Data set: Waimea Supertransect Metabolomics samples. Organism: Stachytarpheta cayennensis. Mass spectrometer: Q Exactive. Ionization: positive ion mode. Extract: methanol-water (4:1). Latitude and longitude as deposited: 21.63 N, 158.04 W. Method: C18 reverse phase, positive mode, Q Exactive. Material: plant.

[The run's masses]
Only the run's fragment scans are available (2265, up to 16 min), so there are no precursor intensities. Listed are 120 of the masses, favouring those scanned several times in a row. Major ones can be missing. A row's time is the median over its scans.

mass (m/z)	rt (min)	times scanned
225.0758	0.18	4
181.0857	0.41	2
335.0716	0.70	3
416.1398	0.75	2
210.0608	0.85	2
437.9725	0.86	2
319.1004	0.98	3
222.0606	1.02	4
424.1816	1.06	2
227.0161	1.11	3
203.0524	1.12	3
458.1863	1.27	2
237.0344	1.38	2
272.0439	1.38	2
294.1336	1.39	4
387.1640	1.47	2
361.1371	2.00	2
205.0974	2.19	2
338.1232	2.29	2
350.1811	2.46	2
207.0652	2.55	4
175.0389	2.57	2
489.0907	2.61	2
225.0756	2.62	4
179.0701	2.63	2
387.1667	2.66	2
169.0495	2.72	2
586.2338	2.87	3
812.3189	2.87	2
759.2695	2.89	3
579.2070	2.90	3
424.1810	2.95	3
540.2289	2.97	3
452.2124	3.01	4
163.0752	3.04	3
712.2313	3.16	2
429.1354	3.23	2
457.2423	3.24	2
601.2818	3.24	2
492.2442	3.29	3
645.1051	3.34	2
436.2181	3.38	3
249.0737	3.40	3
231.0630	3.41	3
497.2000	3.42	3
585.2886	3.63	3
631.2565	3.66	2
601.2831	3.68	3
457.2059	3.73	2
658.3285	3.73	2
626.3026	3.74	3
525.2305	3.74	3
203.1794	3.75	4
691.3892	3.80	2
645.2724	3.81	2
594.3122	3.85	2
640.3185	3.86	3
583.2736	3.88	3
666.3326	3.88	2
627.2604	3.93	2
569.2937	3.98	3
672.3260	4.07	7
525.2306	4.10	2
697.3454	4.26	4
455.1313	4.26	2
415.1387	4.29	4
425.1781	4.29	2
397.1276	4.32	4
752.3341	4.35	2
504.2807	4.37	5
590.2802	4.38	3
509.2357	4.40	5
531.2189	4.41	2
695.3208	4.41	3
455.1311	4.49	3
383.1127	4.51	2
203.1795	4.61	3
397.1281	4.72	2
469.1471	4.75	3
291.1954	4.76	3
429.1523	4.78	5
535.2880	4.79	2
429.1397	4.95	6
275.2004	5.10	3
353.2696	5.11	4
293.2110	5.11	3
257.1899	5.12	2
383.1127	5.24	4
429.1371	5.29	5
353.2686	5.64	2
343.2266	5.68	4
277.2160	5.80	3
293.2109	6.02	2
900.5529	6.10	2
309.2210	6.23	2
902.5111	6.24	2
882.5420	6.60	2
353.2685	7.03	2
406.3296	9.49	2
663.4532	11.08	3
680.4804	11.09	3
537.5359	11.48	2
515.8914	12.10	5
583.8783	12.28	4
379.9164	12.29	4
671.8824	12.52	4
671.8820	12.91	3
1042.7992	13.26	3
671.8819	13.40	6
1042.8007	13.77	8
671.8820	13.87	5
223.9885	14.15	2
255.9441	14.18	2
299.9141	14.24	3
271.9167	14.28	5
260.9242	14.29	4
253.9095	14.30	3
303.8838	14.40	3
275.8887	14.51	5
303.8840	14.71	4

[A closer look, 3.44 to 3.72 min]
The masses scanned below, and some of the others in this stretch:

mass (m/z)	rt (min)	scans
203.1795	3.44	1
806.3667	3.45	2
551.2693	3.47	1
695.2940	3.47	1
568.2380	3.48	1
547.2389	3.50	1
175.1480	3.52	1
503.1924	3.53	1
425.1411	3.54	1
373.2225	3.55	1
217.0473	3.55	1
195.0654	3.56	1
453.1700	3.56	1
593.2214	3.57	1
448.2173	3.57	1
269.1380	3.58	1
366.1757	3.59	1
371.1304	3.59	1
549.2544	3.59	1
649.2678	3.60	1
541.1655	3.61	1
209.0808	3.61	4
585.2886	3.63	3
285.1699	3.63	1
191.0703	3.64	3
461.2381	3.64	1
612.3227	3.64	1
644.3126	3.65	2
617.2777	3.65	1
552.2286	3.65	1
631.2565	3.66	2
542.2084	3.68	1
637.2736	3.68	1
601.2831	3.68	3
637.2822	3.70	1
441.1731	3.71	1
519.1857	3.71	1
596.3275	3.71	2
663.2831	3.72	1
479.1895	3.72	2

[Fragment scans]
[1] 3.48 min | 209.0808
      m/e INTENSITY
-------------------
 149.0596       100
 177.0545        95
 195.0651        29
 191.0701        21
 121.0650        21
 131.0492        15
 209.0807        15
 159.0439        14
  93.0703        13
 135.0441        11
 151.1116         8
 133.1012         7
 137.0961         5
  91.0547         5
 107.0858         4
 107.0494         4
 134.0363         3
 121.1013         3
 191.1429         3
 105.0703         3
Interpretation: Composition C11H13O4+; not identified further.
Fragment ions:
- m/z 209.0807 C11H13O4+ (precursor)
- m/z 195.0651 C10H11O4+ (CH2 lost)
- m/z 191.0701 C11H11O3+ (H2O lost)
- m/z 177.0545 C10H9O3+ (CH4O lost)
- m/z 159.0439 C10H7O2+
- m/z 149.0596 C9H9O2+ (C2H4O2 lost)
- m/z 137.0961 C9H13O+ (C2O3 lost)
- m/z 135.0441 C8H7O2+ (C3H6O2 lost)
- m/z 131.0492 C9H7O+ (C2H6O3 lost)
- m/z 121.0650 C8H9O+ (C3H4O3 lost)
- m/z 93.0703 C7H9+
- m/z 91.0547 C7H7+

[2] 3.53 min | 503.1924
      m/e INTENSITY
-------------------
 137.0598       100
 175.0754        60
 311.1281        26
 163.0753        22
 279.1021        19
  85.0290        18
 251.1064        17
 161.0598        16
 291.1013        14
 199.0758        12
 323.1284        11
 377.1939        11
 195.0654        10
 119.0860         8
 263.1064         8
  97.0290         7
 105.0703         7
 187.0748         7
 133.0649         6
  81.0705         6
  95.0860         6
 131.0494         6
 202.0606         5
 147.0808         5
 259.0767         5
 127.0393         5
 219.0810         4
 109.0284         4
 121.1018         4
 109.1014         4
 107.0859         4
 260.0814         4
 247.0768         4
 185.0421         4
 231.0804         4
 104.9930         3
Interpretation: Composition C26H31O10+; not identified further.
Fragment ions:
- m/z 323.1284 C20H19O4+
- m/z 311.1281 C19H19O4+
- m/z 291.1013 C19H15O3+
- m/z 279.1021 C18H15O3+
- m/z 263.1064 C18H15O2+
- m/z 259.0767 C18H11O2+
- m/z 251.1064 C17H15O2+
- m/z 219.0810 C16H11O+
- m/z 199.0758 C13H11O2+
- m/z 195.0654 C10H11O4+
- m/z 187.0748 C12H11O2+
- m/z 175.0754 C11H11O2+
- m/z 163.0753 C10H11O2+
- m/z 161.0598 C10H9O2+
- m/z 147.0808 C10H11O+
- m/z 137.0598 C8H9O2+
- m/z 133.0649 C9H9O+
- m/z 131.0494 C9H7O+
- m/z 127.0393 C6H7O3+
- m/z 121.1018 C9H13+
- m/z 119.0860 C9H11+
- m/z 109.1014 C8H13+
- m/z 109.0284 C6H5O2+
- m/z 107.0859 C8H11+
- m/z 105.0703 C8H9+
- m/z 97.0290 C5H5O2+
- m/z 95.0860 C7H11+
- m/z 85.0290 C4H5O2+
- m/z 81.0705 C6H9+

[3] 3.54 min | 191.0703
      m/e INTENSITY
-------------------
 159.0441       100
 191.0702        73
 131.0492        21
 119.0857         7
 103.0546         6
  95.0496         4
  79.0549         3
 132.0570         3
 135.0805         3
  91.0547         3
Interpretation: Level 3: related to the [M+H-H2O]+ ion of Sinapyl alcohol, COc1cc(C=CCO)cc(OC)c1O, with -H2 (-2.0157 Da). Ion formula C11H11O3+. The formula is firmer than the structure.
Fragment ions:
- m/z 191.0702 C11H11O3+ (precursor)
- m/z 159.0441 C10H7O2+ (CH4O lost)
- m/z 135.0805 C9H11O+ (C2O2 lost)
- m/z 131.0492 C9H7O+ (C2H4O2 lost)
- m/z 119.0857 C9H11+ (C2O3 lost)
- m/z 103.0546 C8H7+ (C3H4O3 lost)
- m/z 95.0496 C6H7O+ (C5H4O2 lost)
- m/z 91.0547 C7H7+
- m/z 79.0549 C6H7+

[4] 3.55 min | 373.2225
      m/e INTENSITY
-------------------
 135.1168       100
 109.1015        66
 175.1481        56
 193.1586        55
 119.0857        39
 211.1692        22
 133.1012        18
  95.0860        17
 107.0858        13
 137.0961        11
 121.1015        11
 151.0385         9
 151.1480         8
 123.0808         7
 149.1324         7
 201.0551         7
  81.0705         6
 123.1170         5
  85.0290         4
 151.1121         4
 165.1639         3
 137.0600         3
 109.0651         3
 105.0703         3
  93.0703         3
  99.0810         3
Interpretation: C19H33O7+; most likely C19H32O7 as [M+H]+. No structure assigned. Class: Fatty Acyls.
Structure candidates for C19H32O7 [M+H]+, most likely first:
- CC1=CC(=O)CC(C)(C)C1CCC(C)OC1OC(CO)C(O)C(O)C1O, p=0.12
- none of these, p=0.88
Fragment ions:
- m/z 211.1692 C13H23O2+
- m/z 201.0551 C12H9O3+
- m/z 193.1586 C13H21O+
- m/z 175.1481 C13H19+
- m/z 151.1480 C11H19+
- m/z 151.0385 C8H7O3+
- m/z 149.1324 C11H17+
- m/z 137.0961 C9H13O+
- m/z 135.1168 C10H15+
- m/z 133.1012 C10H13+
- m/z 123.1170 C9H15+
- m/z 123.0808 C8H11O+
- m/z 121.1015 C9H13+
- m/z 119.0857 C9H11+
- m/z 109.1015 C8H13+
- m/z 107.0858 C8H11+
- m/z 95.0860 C7H11+
- m/z 81.0705 C6H9+

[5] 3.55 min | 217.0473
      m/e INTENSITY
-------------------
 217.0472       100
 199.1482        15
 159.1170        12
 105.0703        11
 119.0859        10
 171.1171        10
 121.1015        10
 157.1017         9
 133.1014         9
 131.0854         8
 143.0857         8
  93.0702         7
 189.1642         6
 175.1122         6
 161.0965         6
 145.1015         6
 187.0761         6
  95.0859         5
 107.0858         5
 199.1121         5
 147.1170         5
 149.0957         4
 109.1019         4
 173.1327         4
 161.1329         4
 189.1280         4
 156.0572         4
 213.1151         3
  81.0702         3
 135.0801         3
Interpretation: Ion formula probably C10H10NaO4+. This scan alone may not settle the call.

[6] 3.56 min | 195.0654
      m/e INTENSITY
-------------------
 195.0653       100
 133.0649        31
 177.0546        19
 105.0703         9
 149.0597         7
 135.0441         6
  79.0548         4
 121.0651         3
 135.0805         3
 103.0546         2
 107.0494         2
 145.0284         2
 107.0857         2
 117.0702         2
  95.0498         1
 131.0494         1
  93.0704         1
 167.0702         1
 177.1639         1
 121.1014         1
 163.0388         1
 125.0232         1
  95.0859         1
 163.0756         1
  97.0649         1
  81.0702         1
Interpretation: Composition C10H11O4+; not identified further.
Fragment ions:
- m/z 195.0653 C10H11O4+ (precursor)
- m/z 177.0546 C10H9O3+ (H2O lost)
- m/z 167.0702 C9H11O3+ (CO lost)
- m/z 149.0597 C9H9O2+ (CH2O2 lost)
- m/z 145.0284 C9H5O2+
- m/z 135.0441 C8H7O2+ (C2H4O2 lost)
- m/z 133.0649 C9H9O+ (CH2O3 lost)
- m/z 131.0494 C9H7O+ (CH2O2 + H2O lost)
- m/z 121.0651 C8H9O+ (C2H2O3 lost)
- m/z 117.0702 C9H9+ (CH2O4 lost)
- m/z 107.0857 C8H11+ (C2O4 lost)
- m/z 107.0494 C7H7O+ (C3H4O3 lost)
- m/z 105.0703 C8H9+ (C2H2O4 lost)
- m/z 103.0546 C8H7+ (C2H4O4 lost)
- m/z 95.0498 C6H7O+
- m/z 93.0704 C7H9+
- m/z 79.0548 C6H7+

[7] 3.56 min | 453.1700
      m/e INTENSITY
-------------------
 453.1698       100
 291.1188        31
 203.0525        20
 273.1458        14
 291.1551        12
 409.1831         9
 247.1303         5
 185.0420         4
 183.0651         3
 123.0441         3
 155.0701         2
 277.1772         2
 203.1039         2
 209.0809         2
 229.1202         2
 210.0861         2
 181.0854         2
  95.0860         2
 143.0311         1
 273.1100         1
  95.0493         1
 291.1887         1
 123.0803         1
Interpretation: Neutral losses: C6H10O5 to 291.1188. By mass alone: 155.0701 C8H11O3+, 123.0441 C7H7O2+. No formula scored well. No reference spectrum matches.

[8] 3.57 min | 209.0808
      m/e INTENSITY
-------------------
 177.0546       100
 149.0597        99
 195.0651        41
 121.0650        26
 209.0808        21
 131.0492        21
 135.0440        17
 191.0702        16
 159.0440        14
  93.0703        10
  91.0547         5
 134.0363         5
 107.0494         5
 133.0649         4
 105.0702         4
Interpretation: Composition C11H13O4+; not identified further.
Fragment ions:
- m/z 209.0808 C11H13O4+ (precursor)
- m/z 195.0651 C10H11O4+ (CH2 lost)
- m/z 191.0702 C11H11O3+ (H2O lost)
- m/z 177.0546 C10H9O3+ (CH4O lost)
- m/z 159.0440 C10H7O2+
- m/z 149.0597 C9H9O2+ (C2H4O2 lost)
- m/z 135.0440 C8H7O2+ (C3H6O2 lost)
- m/z 133.0649 C9H9O+ (C2H4O3 lost)
- m/z 131.0492 C9H7O+ (C2H6O3 lost)
- m/z 121.0650 C8H9O+ (C3H4O3 lost)
- m/z 107.0494 C7H7O+
- m/z 93.0703 C7H9+
- m/z 91.0547 C7H7+

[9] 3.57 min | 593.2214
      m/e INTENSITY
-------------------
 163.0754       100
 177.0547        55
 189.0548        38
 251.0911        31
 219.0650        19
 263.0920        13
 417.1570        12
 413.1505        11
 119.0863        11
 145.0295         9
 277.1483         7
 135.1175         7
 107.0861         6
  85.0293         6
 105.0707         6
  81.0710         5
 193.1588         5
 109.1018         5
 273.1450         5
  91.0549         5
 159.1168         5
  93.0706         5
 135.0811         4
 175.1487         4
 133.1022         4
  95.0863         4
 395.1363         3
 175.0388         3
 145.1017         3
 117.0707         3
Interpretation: By mass alone: 135.1175 C10H15+, 109.1018 C8H13+, 107.0861 C8H11+. No formula scored well. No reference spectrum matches.

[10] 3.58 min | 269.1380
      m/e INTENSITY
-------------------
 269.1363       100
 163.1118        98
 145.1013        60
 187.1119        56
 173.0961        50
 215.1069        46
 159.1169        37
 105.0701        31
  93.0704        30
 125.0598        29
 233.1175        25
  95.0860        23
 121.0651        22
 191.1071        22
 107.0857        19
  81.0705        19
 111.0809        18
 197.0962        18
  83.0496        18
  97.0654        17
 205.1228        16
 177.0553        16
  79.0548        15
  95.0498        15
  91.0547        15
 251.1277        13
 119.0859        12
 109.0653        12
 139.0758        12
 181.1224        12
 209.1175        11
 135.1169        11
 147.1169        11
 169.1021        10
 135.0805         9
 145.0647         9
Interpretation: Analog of Verrucarol (CC1=CC2OC3CC(O)C(C)(C2(CO)CC1)C31CO1); mass difference +1.9793, +O -CH2. Formula C14H20O5, [M+H]+. Treat the relationship as a lead only.
Fragment ions:
- m/z 269.1363 C14H21O5+ (precursor)
- m/z 251.1277 C14H19O4+ (H2O lost)
- m/z 233.1175 C14H17O3+ (2 H2O lost)
- m/z 215.1069 C14H15O2+ (3 H2O lost)
- m/z 205.1228 C13H17O2+ (CH2O2 + H2O lost)
- m/z 197.0962 C14H13O+
- m/z 191.1071 C12H15O2+ (C2H6O3 lost)
- m/z 187.1119 C13H15O+
- m/z 173.0961 C12H13O+
- m/z 169.1021 C13H13+
- m/z 163.1118 C11H15O+
- m/z 159.1169 C12H15+
- m/z 147.1169 C11H15+
- m/z 145.1013 C11H13+
- m/z 145.0647 C10H9O+
- m/z 135.0805 C9H11O+
- m/z 125.0598 C7H9O2+
- m/z 121.0651 C8H9O+
- m/z 119.0859 C9H11+
- m/z 111.0809 C7H11O+
- m/z 109.0653 C7H9O+
- m/z 107.0857 C8H11+
- m/z 105.0701 C8H9+
- m/z 97.0654 C6H9O+
- m/z 95.0860 C7H11+
- m/z 95.0498 C6H7O+
- m/z 93.0704 C7H9+
- m/z 91.0547 C7H7+
- m/z 83.0496 C5H7O+
- m/z 81.0705 C6H9+
- m/z 79.0548 C6H7+

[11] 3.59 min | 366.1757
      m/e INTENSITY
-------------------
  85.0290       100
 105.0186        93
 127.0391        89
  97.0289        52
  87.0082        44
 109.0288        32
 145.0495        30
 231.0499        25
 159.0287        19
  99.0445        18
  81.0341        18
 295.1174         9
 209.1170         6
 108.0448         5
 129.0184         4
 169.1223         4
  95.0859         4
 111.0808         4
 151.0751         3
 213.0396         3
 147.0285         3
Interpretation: C15H28NO9+; most likely C15H24O9 as [M+NH4]+. No structure assigned.
Structure candidates for C15H24O9 [M+NH4]+, most likely first:
- CCC=CCCOC1OC(COC(=O)CC(=O)O)C(O)C(O)C1O, p=0.43
- none of these, p=0.57
Fragment ions:
- m/z 295.1174 C15H19O6+
- m/z 209.1170 C12H17O3+
- m/z 159.0287 C6H7O5+
- m/z 145.0495 C6H9O4+
- m/z 127.0391 C6H7O3+
- m/z 109.0288 C6H5O2+
- m/z 105.0186 C3H5O4+
- m/z 99.0445 C5H7O2+
- m/z 97.0289 C5H5O2+
- m/z 87.0082 C3H3O3+
- m/z 85.0290 C4H5O2+
- m/z 81.0341 C5H5O+

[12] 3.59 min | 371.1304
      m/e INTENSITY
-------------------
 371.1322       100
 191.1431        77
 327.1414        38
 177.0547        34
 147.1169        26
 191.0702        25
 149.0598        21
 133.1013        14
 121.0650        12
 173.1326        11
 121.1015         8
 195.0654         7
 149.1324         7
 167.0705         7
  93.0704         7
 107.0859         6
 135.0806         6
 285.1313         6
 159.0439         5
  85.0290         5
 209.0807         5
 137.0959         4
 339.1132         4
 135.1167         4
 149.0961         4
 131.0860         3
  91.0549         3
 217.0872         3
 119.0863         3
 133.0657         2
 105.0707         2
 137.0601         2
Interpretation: Comes out with scan 11, and together they fit one molecule, C15H24O9, as [M+NH4]+ there and [M+Na]+ here. The ion is then C15H24NaO9+.
Fragment ions:
- m/z 371.1322 C15H24NaO9+ (precursor)
- m/z 327.1414 C14H24NaO7+ (CO2 lost)
- m/z 285.1313 C12H22NaO6+ (C3H2O3 lost)
- m/z 209.0807 C11H13O4+
- m/z 195.0654 C10H11O4+
- m/z 191.1431 C13H19O+
- m/z 191.0702 C11H11O3+
- m/z 177.0547 C10H9O3+
- m/z 173.1326 C13H17+
- m/z 167.0705 C9H11O3+
- m/z 159.0439 C10H7O2+
- m/z 149.1324 C11H17+
- m/z 149.0961 C10H13O+
- m/z 149.0598 C9H9O2+
- m/z 147.1169 C11H15+
- m/z 137.0959 C9H13O+
- m/z 135.1167 C10H15+
- m/z 135.0806 C9H11O+
- m/z 133.1013 C10H13+
- m/z 131.0860 C10H11+
- m/z 121.1015 C9H13+
- m/z 121.0650 C8H9O+
- m/z 107.0859 C8H11+
- m/z 93.0704 C7H9+
- m/z 91.0549 C7H7+
- m/z 85.0290 C4H5O2+

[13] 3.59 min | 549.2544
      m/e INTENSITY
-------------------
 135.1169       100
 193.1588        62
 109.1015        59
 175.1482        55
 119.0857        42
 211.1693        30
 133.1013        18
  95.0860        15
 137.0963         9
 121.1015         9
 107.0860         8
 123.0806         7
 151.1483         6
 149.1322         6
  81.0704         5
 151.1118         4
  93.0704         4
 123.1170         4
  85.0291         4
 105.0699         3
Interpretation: Composition C25H41O13+; not identified further. Class: Fatty Acyls.
Fragment ions:
- m/z 211.1693 C13H23O2+
- m/z 193.1588 C13H21O+
- m/z 175.1482 C13H19+
- m/z 151.1483 C11H19+
- m/z 151.1118 C10H15O+
- m/z 149.1322 C11H17+
- m/z 137.0963 C9H13O+
- m/z 135.1169 C10H15+
- m/z 133.1013 C10H13+
- m/z 123.0806 C8H11O+
- m/z 121.1015 C9H13+
- m/z 119.0857 C9H11+
- m/z 109.1015 C8H13+
- m/z 107.0860 C8H11+
- m/z 95.0860 C7H11+
- m/z 81.0704 C6H9+

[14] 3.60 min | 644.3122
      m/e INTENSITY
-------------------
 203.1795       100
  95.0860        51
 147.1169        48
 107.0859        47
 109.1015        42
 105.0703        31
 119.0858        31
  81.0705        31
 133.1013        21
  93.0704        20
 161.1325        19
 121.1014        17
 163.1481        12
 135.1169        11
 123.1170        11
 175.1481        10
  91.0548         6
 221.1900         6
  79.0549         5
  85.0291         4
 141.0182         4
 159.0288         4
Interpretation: Ion formula probably C27H50NO16+. Another ion of the same compound would help confirm this.
Fragment ions:
- m/z 221.1900 C15H25O+
- m/z 203.1795 C15H23+
- m/z 175.1481 C13H19+
- m/z 163.1481 C12H19+
- m/z 161.1325 C12H17+
- m/z 147.1169 C11H15+
- m/z 135.1169 C10H15+
- m/z 133.1013 C10H13+
- m/z 123.1170 C9H15+
- m/z 121.1014 C9H13+
- m/z 119.0858 C9H11+
- m/z 109.1015 C8H13+
- m/z 107.0859 C8H11+
- m/z 105.0703 C8H9+
- m/z 95.0860 C7H11+
- m/z 93.0704 C7H9+
- m/z 91.0548 C7H7+
- m/z 85.0291 C4H5O2+
- m/z 81.0705 C6H9+
- m/z 79.0549 C6H7+

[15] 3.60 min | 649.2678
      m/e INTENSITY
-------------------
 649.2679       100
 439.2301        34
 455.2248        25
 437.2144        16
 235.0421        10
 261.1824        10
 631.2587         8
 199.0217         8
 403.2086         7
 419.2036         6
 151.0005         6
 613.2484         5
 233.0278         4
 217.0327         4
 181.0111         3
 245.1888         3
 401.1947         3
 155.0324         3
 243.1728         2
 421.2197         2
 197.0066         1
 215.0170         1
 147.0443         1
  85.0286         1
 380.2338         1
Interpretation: C27H46NaO16+; most likely C27H46O16 as [M+Na]+. No structure assigned.
Fragment ions:
- m/z 649.2679 C27H46NaO16+ (precursor)
- m/z 631.2587 C27H44NaO15+ (H2O lost)
- m/z 455.2248 C21H36NaO9+
- m/z 439.2301 C21H36NaO8+
- m/z 437.2144 C21H34NaO8+
- m/z 421.2197 C21H34NaO7+
- m/z 419.2036 C21H32NaO7+
- m/z 403.2086 C21H32NaO6+
- m/z 261.1824 C15H26NaO2+
- m/z 245.1888 C15H26NaO+
- m/z 243.1728 C15H24NaO+
- m/z 235.0421 C6H12NaO8+
- m/z 233.0278 C6H10NaO8+
- m/z 217.0327 C6H10NaO7+
- m/z 199.0217 C6H8NaO6+
- m/z 181.0111 C6H6NaO5+
- m/z 155.0324 C5H8NaO4+
- m/z 151.0005 C5H4NaO4+

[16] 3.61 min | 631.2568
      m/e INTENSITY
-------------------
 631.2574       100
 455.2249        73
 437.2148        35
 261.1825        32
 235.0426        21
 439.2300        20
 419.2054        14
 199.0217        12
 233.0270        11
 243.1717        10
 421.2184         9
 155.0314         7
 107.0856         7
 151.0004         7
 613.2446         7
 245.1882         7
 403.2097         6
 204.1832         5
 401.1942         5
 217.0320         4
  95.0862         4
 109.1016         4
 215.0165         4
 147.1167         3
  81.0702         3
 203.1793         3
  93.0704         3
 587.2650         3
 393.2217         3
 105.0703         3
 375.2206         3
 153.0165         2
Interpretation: C27H44NaO15+; most likely C27H44O15 as [M+Na]+. No structure assigned.
Fragment ions:
- m/z 631.2574 C27H44NaO15+ (precursor)
- m/z 455.2249 C21H36NaO9+
- m/z 439.2300 C21H36NaO8+
- m/z 437.2148 C21H34NaO8+
- m/z 419.2054 C21H32NaO7+
- m/z 403.2097 C21H32NaO6+
- m/z 401.1942 C21H30NaO6+
- m/z 261.1825 C15H26NaO2+
- m/z 245.1882 C15H26NaO+
- m/z 243.1717 C15H24NaO+
- m/z 235.0426 C6H12NaO8+
- m/z 233.0270 C6H10NaO8+
- m/z 217.0320 C6H10NaO7+
- m/z 215.0165 C6H8NaO7+
- m/z 203.1793 C15H23+
- m/z 199.0217 C6H8NaO6+
- m/z 155.0314 C5H8NaO4+
- m/z 151.0004 C5H4NaO4+
- m/z 147.1167 C11H15+
- m/z 109.1016 C8H13+
- m/z 107.0856 C8H11+
- m/z 95.0862 C7H11+
- m/z 81.0702 C6H9+

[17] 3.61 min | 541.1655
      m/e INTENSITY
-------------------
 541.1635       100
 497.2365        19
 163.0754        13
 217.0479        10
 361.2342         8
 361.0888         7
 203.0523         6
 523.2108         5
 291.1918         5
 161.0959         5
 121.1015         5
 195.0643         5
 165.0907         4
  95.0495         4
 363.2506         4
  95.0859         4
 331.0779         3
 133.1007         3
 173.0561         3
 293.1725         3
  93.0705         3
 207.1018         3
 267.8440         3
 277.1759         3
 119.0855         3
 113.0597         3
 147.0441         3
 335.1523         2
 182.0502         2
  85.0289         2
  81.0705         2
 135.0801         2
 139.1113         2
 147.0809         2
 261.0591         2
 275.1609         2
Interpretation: By mass alone: 173.0561 C6H9N2O4+, 161.0959 C11H13O+, 121.1015 C9H13+, 119.0855 C9H11+, 113.0597 C6H9O2+, 95.0859 C7H11+, 95.0495 C6H7O+, 93.0705 C7H9+, 85.0289 C4H5O2+, 81.0705 C6H9+. No formula scored well. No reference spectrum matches.

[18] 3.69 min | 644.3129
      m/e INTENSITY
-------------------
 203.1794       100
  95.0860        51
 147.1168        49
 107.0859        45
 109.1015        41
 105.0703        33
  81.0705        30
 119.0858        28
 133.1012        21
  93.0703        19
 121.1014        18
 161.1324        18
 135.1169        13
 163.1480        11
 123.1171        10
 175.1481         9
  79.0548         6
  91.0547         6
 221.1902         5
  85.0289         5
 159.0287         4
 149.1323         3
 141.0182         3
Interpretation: Comes out with scan 15, and together they fit one molecule, C27H46O16, as [M+Na]+ there and [M+NH4]+ here. That would make the ion C27H50NO16+.
Fragment ions:
- m/z 221.1902 C15H25O+
- m/z 203.1794 C15H23+
- m/z 175.1481 C13H19+
- m/z 163.1480 C12H19+
- m/z 161.1324 C12H17+
- m/z 159.0287 C6H7O5+
- m/z 147.1168 C11H15+
- m/z 135.1169 C10H15+
- m/z 133.1012 C10H13+
- m/z 123.1171 C9H15+
- m/z 121.1014 C9H13+
- m/z 119.0858 C9H11+
- m/z 109.1015 C8H13+
- m/z 107.0859 C8H11+
- m/z 105.0703 C8H9+
- m/z 95.0860 C7H11+
- m/z 93.0703 C7H9+
- m/z 91.0547 C7H7+
- m/z 85.0289 C4H5O2+
- m/z 81.0705 C6H9+
- m/z 79.0548 C6H7+

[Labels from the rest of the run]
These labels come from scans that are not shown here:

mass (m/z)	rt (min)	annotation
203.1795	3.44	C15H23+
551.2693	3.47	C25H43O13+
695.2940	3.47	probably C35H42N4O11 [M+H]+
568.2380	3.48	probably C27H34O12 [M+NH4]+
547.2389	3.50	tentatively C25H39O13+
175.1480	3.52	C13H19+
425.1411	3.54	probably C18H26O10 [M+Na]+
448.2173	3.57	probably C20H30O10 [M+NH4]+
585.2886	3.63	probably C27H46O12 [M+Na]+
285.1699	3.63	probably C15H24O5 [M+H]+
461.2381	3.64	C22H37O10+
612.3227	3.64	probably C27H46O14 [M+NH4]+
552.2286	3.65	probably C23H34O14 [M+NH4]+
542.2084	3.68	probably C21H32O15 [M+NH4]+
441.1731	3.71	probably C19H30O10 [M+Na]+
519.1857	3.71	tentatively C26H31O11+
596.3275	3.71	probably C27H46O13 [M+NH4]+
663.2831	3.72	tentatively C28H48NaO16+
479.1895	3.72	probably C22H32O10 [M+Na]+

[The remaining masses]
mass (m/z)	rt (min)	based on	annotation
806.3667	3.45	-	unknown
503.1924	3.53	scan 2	C26H31O10+
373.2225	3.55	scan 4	probably C19H32O7 [M+H]+
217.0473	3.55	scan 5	tentatively C10H10NaO4+
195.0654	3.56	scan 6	C10H11O4+
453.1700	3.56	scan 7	unknown
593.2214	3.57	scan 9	unknown
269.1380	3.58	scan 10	probably C14H20O5 [M+H]+
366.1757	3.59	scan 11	probably C15H24O9 [M+NH4]+
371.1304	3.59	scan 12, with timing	probably [M+Na]+ of the molecule that gives 366.1757 (C15H24O9)
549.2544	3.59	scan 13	C25H41O13+
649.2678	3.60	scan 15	probably C27H46O16 [M+Na]+
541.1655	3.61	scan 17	unknown
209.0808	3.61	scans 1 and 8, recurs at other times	C11H13O4+ (perhaps background, or a peak's tail)
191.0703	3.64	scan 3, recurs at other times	C11H11O3+ (perhaps background, or a peak's tail)
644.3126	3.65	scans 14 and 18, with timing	probably [M+NH4]+ of the molecule that gives 649.2678 (C27H46O16)
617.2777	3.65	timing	probably [M+Na]+ of the molecule that gives 612.3227 (C27H46O14)
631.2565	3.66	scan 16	probably C27H44O15 [M+Na]+
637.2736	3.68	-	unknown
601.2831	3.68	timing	probably [M+Na]+ of the molecule that gives 596.3275 (C27H46O13)
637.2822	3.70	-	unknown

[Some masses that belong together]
- At 3.59 min, 2 masses probably come from one molecule, C15H24O9: 366.1757 [M+NH4]+ and 371.1304 [M+Na]+.
- At 3.60 min, 2 masses probably come from one molecule, C27H46O16: 649.2678 [M+Na]+ and 644.3126 [M+NH4]+.
- At 3.64 min, 2 masses probably come from one molecule, C27H46O14: 612.3227 [M+NH4]+ and 617.2777 [M+Na]+.
- At 3.71 min, 2 masses probably come from one molecule, C27H46O13: 596.3275 [M+NH4]+ and 601.2831 [M+Na]+.